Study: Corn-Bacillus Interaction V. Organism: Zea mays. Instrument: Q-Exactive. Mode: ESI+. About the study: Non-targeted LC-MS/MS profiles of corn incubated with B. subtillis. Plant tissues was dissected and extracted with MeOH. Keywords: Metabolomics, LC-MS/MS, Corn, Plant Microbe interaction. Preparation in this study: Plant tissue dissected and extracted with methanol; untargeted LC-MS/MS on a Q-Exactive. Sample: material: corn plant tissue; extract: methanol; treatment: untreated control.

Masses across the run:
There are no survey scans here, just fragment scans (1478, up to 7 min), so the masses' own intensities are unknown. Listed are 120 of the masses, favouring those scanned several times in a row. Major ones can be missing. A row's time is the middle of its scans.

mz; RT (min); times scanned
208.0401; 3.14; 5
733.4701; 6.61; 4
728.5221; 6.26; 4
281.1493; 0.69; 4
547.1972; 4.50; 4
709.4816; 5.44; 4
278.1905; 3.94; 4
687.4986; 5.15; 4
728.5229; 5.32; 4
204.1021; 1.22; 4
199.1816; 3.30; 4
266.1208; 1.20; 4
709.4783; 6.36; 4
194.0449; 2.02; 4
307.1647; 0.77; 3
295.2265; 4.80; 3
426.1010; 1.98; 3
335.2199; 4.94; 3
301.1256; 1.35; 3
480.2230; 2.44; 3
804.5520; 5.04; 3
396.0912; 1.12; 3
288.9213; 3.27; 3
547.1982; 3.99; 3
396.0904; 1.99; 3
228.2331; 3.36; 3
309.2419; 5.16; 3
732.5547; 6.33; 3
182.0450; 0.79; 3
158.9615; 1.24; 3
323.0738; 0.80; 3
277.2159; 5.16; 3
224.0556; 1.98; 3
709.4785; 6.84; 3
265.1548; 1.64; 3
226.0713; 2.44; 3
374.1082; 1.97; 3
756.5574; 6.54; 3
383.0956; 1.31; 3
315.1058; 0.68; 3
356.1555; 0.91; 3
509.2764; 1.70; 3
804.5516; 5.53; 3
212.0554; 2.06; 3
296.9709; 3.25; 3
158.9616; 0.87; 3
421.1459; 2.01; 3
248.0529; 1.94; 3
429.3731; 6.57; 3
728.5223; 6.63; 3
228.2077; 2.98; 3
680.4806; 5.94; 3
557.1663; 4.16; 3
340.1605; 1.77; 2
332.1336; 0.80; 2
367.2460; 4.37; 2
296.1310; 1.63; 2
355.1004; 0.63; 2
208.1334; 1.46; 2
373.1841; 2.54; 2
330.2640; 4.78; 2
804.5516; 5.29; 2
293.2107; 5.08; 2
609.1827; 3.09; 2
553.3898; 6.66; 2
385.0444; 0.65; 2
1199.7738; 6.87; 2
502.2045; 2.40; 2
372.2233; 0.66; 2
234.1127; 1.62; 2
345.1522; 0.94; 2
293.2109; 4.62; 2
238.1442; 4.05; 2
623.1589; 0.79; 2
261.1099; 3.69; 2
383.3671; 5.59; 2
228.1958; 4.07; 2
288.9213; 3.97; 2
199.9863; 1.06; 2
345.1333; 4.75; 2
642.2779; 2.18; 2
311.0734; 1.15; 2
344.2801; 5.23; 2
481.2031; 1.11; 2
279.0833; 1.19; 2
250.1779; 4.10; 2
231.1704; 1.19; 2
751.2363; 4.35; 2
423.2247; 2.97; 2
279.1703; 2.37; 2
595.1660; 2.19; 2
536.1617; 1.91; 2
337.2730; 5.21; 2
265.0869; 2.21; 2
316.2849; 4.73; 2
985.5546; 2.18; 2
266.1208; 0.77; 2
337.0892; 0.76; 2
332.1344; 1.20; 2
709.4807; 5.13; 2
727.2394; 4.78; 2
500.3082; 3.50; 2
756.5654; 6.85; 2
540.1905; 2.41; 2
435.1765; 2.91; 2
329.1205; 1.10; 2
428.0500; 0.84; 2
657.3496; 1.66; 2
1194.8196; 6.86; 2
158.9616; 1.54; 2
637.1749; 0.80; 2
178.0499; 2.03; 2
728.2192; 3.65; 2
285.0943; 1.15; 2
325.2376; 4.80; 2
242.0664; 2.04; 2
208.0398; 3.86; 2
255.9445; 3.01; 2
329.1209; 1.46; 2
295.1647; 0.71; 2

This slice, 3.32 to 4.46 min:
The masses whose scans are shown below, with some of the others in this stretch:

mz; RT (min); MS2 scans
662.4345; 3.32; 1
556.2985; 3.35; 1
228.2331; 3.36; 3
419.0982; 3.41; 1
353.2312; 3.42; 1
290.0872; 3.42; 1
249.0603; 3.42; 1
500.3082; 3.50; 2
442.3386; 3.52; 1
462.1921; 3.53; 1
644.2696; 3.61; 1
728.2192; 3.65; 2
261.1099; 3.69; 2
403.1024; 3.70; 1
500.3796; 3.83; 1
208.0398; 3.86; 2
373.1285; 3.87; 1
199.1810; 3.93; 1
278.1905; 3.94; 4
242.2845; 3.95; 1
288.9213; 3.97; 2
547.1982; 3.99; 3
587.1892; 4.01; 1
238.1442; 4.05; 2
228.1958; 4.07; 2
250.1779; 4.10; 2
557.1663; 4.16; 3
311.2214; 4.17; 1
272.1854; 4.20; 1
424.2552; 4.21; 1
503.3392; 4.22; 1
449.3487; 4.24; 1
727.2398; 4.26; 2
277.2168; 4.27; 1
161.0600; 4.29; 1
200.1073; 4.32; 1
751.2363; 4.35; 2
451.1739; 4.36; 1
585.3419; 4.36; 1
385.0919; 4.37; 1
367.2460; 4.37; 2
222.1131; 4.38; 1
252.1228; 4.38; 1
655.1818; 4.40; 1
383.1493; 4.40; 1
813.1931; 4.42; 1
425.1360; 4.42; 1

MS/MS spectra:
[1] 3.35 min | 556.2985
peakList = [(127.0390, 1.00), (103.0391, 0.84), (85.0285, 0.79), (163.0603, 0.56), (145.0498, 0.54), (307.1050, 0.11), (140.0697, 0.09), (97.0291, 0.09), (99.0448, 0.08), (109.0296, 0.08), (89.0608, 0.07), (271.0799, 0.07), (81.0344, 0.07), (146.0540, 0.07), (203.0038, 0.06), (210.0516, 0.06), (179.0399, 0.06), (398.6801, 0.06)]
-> Likely formula C24H42O13 ([M+NH4]+, ion C24H46NO13+). Confidence 0.96. Class: Saccharolipids.
Peak formulas, by exact mass:
- 81.0344 C5H5O+
- 85.0285 C4H5O2+
- 97.0291 C5H5O2+
- 99.0448 C5H7O2+
- 103.0391 C4H7O3+
- 127.0390 C6H7O3+
- 145.0498 C6H9O4+
- 163.0603 C6H11O5+

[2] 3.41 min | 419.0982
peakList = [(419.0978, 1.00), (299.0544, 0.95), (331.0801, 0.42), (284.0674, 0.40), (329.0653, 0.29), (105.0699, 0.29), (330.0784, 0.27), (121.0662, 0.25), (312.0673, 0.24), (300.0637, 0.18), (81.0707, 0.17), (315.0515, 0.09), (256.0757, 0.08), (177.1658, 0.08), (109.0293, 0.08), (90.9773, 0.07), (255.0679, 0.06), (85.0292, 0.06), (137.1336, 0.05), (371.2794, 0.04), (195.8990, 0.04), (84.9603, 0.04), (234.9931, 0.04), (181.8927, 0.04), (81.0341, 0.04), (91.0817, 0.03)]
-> The ion is C20H19O10+. Confidence 0.95.
Peak formulas, by exact mass:
- 81.0707 C6H9+
- 85.0292 C4H5O2+
- 105.0699 C8H9+
- 109.0293 C6H5O2+
- 284.0674 C16H12O5+•
- 299.0544 C16H11O6+
- 300.0637 C16H12O6+•
- 329.0653 C17H13O7+
- 331.0801 C17H15O7+
- 419.0978 C20H19O10+ precursor

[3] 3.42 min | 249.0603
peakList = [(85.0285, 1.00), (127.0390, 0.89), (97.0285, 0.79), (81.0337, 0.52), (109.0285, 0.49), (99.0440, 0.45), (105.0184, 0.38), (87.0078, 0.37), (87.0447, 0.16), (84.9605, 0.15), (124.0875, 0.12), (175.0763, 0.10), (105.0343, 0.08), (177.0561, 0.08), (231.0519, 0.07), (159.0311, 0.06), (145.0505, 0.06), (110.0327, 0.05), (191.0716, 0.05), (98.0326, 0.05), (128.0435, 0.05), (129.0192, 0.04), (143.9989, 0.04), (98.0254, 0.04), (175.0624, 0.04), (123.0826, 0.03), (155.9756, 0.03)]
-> The ion is C9H13O8+. Confidence 0.97.
Peak formulas, by exact mass:
- 81.0337 C5H5O+
- 85.0285 C4H5O2+
- 87.0078 C3H3O3+
- 87.0447 C4H7O2+
- 97.0285 C5H5O2+
- 99.0440 C5H7O2+
- 105.0184 C3H5O4+
- 105.0343 C7H5O+
- 109.0285 C6H5O2+
- 127.0390 C6H7O3+
- 129.0192 C5H5O4+
- 145.0505 C6H9O4+
Candidates, with the chance of each:
- 0.16 O=C(O)CC(=O)OCC1OC(O)C(O)C(O)C1O as [M+H-H2O]+
- 0.03 O=C1CC(=O)OC2C(O)C(O)OC(CO1)C2O as [M+H]+
- 0.81 not listed

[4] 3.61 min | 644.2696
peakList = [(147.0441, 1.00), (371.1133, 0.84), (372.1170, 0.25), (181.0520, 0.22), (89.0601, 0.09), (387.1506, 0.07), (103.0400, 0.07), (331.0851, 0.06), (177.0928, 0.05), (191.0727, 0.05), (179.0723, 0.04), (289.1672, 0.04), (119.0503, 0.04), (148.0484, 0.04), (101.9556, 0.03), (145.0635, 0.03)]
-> Ion formula probably C36H39N2O9+. The selected precursor is its M+1 isotope peak. Confidence 0.52.

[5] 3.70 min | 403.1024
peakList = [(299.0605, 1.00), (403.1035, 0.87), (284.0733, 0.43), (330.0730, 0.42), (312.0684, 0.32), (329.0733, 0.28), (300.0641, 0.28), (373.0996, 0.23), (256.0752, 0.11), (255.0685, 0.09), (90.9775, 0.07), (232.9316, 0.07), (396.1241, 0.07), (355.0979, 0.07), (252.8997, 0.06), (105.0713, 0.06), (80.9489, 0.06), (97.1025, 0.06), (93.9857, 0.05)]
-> Likely formula C20H18O9 ([M+H]+, ion C20H19O9+). Much of the strong signal is not assigned to this ion.

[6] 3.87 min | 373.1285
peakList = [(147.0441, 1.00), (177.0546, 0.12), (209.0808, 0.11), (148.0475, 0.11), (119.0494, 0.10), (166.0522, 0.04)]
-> Likely formula C20H20O7 ([M+H]+, ion C20H21O7+). Confidence 0.90.
Peak formulas, by exact mass:
- 119.0494 C8H7O+
- 147.0441 C9H7O2+
- 177.0546 C10H9O3+
- 209.0808 C11H13O4+

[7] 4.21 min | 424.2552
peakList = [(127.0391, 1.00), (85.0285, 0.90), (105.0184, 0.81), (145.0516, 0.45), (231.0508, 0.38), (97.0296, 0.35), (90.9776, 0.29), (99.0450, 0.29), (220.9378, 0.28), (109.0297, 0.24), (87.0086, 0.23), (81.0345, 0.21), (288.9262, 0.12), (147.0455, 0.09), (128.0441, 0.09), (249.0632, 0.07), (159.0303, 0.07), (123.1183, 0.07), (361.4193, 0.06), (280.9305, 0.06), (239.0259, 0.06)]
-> By mass alone: 127.0391 C6H7O3+, 105.0184 C3H5O4+, 85.0285 C4H5O2+.

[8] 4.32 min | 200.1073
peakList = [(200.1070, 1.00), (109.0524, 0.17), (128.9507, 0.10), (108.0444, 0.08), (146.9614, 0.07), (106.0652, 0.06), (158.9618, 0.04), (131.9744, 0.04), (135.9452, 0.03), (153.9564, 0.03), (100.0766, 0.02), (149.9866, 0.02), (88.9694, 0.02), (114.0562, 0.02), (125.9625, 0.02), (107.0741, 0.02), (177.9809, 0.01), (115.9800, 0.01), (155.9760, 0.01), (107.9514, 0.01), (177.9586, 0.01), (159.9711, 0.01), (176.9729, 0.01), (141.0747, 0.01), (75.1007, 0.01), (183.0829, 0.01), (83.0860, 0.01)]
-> The ion is C13H14NO+. A better scan would help confirm this.

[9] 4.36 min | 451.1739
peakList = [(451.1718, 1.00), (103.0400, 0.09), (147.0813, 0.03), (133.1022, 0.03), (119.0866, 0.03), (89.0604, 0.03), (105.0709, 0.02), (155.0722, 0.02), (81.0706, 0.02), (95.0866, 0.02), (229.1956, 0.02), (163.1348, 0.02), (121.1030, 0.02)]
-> Ion formula probably C24H28NaO7+. A better scan would help confirm this. Confidence 0.89.
Peak formulas, by exact mass:
- 81.0706 C6H9+
- 95.0866 C7H11+
- 103.0400 C4H7O3+
- 105.0709 C8H9+
- 133.1022 C10H13+
- 147.0813 C10H11O+
- 229.1956 C17H25+
- 451.1718 C24H28NaO7+ precursor

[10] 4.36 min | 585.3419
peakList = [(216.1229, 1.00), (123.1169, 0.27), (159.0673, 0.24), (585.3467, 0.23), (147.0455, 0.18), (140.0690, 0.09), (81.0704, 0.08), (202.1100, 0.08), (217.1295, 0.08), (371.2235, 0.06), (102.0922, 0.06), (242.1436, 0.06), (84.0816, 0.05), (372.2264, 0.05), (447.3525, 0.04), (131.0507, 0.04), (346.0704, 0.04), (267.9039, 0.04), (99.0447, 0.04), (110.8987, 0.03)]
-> Ion formula probably C29H49N2O10+. Confidence 0.58.
Peak formulas, by exact mass:
- 81.0704 C6H9+
- 84.0816 C5H10N+
- 102.0922 C5H12NO+
- 123.1169 C9H15+
- 159.0673 C10H9NO+•
- 216.1229 C10H18NO4+

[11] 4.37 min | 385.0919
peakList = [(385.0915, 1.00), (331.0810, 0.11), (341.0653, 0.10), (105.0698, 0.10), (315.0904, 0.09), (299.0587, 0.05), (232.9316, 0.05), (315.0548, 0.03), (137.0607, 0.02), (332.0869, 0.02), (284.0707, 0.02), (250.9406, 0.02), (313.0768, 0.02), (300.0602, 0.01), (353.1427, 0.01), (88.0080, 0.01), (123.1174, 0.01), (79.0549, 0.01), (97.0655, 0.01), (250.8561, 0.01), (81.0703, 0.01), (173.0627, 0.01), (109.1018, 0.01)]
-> By mass alone: 123.1174 C9H15+, 109.1018 C8H13+, 105.0698 C8H9+, 81.0703 C6H9+, 79.0549 C6H7+. Tentative formulas, best first: C18H17ClF3N2O2+, score 0.20.

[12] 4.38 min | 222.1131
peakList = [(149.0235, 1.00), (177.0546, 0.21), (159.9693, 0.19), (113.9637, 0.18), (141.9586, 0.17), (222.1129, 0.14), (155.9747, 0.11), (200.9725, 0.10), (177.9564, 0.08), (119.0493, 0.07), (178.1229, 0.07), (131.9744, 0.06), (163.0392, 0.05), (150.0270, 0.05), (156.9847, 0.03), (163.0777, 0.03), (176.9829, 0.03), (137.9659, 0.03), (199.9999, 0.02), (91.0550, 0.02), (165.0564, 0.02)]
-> Ion formula probably C12H16NO3+. A better scan would help confirm this. Confidence 0.86.
Peak formulas, by exact mass:
- 119.0493 C8H7O+
- 149.0235 C8H5O3+
- 163.0392 C9H7O3+
- 177.0546 C10H9O3+
- 178.1229 C11H16NO+
- 222.1129 C12H16NO3+ precursor

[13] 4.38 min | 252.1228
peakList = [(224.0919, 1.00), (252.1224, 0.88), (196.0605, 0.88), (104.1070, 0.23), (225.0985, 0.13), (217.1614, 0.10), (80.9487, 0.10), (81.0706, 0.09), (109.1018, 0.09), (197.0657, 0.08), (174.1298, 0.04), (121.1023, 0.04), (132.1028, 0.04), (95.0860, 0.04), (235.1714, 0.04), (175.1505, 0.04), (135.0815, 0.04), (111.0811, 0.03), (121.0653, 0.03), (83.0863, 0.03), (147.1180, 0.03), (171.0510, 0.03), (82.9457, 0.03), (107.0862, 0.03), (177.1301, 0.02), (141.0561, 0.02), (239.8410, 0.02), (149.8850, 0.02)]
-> Likely CCOC(=O)c1cc(C(=O)OCC)c(C)nc1C (C13H17NO4, [M+H]+). Confidence 0.73.
Peak formulas, by exact mass:
- 81.0706 C6H9+
- 104.1070 C5H14NO+
- 109.1018 C8H13+
- 132.1028 C6H14NO2+
- 196.0605 C9H10NO4+
- 224.0919 C11H14NO4+
- 252.1224 C13H18NO4+ precursor
Candidates for C13H17NO4 [M+H]+, with the chance of each:
- 0.73 CCOC(=O)c1cc(C(=O)OCC)c(C)nc1C
- 0.27 not listed

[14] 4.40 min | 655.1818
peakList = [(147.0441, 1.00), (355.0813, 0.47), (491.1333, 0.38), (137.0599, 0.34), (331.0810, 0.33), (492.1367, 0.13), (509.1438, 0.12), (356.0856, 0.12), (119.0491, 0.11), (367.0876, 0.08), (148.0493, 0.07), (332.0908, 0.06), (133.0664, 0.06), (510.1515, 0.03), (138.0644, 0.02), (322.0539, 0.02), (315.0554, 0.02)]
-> Likely formula C36H30O12 ([M+H]+, ion C36H31O12+). Confidence 0.72.
Peak formulas, by exact mass:
- 119.0491 C8H7O+
- 137.0599 C8H9O2+
- 147.0441 C9H7O2+
- 331.0810 C17H15O7+
- 355.0813 C19H15O7+
- 367.0876 C13H19O12+
- 491.1333 C27H23O9+
- 509.1438 C27H25O10+

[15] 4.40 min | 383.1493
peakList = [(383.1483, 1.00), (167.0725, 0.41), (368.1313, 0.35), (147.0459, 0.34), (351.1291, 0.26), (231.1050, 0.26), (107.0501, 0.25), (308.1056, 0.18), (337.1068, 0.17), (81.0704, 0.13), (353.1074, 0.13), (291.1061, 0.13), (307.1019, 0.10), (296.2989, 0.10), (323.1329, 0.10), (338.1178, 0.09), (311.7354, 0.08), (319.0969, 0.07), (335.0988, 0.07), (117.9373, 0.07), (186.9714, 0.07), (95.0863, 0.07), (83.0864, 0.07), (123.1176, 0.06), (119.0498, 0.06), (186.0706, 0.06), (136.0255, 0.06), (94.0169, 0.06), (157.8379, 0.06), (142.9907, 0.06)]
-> The ion is C22H23O6+. A better scan would help confirm this. Much of the strong signal is not assigned to this ion.

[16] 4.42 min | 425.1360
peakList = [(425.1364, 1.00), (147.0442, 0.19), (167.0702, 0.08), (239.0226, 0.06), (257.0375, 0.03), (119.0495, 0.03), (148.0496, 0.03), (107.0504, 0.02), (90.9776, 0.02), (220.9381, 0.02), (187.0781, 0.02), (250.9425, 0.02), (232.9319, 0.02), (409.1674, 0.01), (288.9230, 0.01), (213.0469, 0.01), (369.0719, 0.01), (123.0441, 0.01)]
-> Tentative formulas, best first: C17H26N2NaO7S+, score 0.18.

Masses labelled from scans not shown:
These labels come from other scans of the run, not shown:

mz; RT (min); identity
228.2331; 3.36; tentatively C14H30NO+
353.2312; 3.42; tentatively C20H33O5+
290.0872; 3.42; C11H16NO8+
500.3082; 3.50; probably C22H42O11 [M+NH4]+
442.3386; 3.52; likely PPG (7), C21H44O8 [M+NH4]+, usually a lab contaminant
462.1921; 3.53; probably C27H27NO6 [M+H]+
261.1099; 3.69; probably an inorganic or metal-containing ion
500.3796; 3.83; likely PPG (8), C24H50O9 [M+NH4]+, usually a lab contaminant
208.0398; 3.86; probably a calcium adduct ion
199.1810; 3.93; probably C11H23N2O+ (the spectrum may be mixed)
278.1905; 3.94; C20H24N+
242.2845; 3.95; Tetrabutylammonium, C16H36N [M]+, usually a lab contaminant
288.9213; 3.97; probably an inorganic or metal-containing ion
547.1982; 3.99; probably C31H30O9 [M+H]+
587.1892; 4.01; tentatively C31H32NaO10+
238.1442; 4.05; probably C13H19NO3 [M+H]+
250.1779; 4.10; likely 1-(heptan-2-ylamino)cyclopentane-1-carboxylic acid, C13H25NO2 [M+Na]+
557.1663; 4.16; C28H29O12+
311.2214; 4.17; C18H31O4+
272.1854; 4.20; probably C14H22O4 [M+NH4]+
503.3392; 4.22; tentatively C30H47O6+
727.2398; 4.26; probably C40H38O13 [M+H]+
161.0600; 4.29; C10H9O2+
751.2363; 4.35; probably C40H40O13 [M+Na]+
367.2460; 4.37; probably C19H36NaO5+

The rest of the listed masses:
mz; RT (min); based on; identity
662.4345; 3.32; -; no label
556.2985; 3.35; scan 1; probably C24H42O13 [M+NH4]+
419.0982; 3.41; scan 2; C20H19O10+
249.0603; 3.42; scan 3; C9H13O8+
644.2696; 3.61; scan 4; perhaps an isotope peak of C36H39N2O9+
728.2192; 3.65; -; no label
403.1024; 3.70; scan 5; probably C20H18O9 [M+H]+ (the spectrum may be mixed)
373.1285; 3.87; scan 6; probably C20H20O7 [M+H]+
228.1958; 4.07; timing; probably [M+H]+ of the molecule that gives 250.1779 (C13H25NO2)
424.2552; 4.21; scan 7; no label
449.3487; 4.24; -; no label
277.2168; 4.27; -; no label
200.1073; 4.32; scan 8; probably C13H14NO+
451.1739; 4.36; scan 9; tentatively C24H28NaO7+
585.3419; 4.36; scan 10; tentatively C29H49N2O10+
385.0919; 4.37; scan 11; no label
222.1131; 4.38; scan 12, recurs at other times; tentatively C12H16NO3+ (perhaps background, or a peak's tail)
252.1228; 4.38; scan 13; likely CCOC(=O)c1cc(C(=O)OCC)c(C)nc1C, C13H17NO4 [M+H]+
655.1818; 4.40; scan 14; probably C36H30O12 [M+H]+
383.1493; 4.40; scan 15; probably C22H23O6+ (the spectrum may be mixed)
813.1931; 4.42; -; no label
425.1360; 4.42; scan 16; no label

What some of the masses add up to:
- At 4.10 min, 2 masses probably come from one molecule, likely 1-(heptan-2-ylamino)cyclopentane-1-carboxylic acid (C13H25NO2): 250.1779 [M+Na]+ and 228.1958 [M+H]+.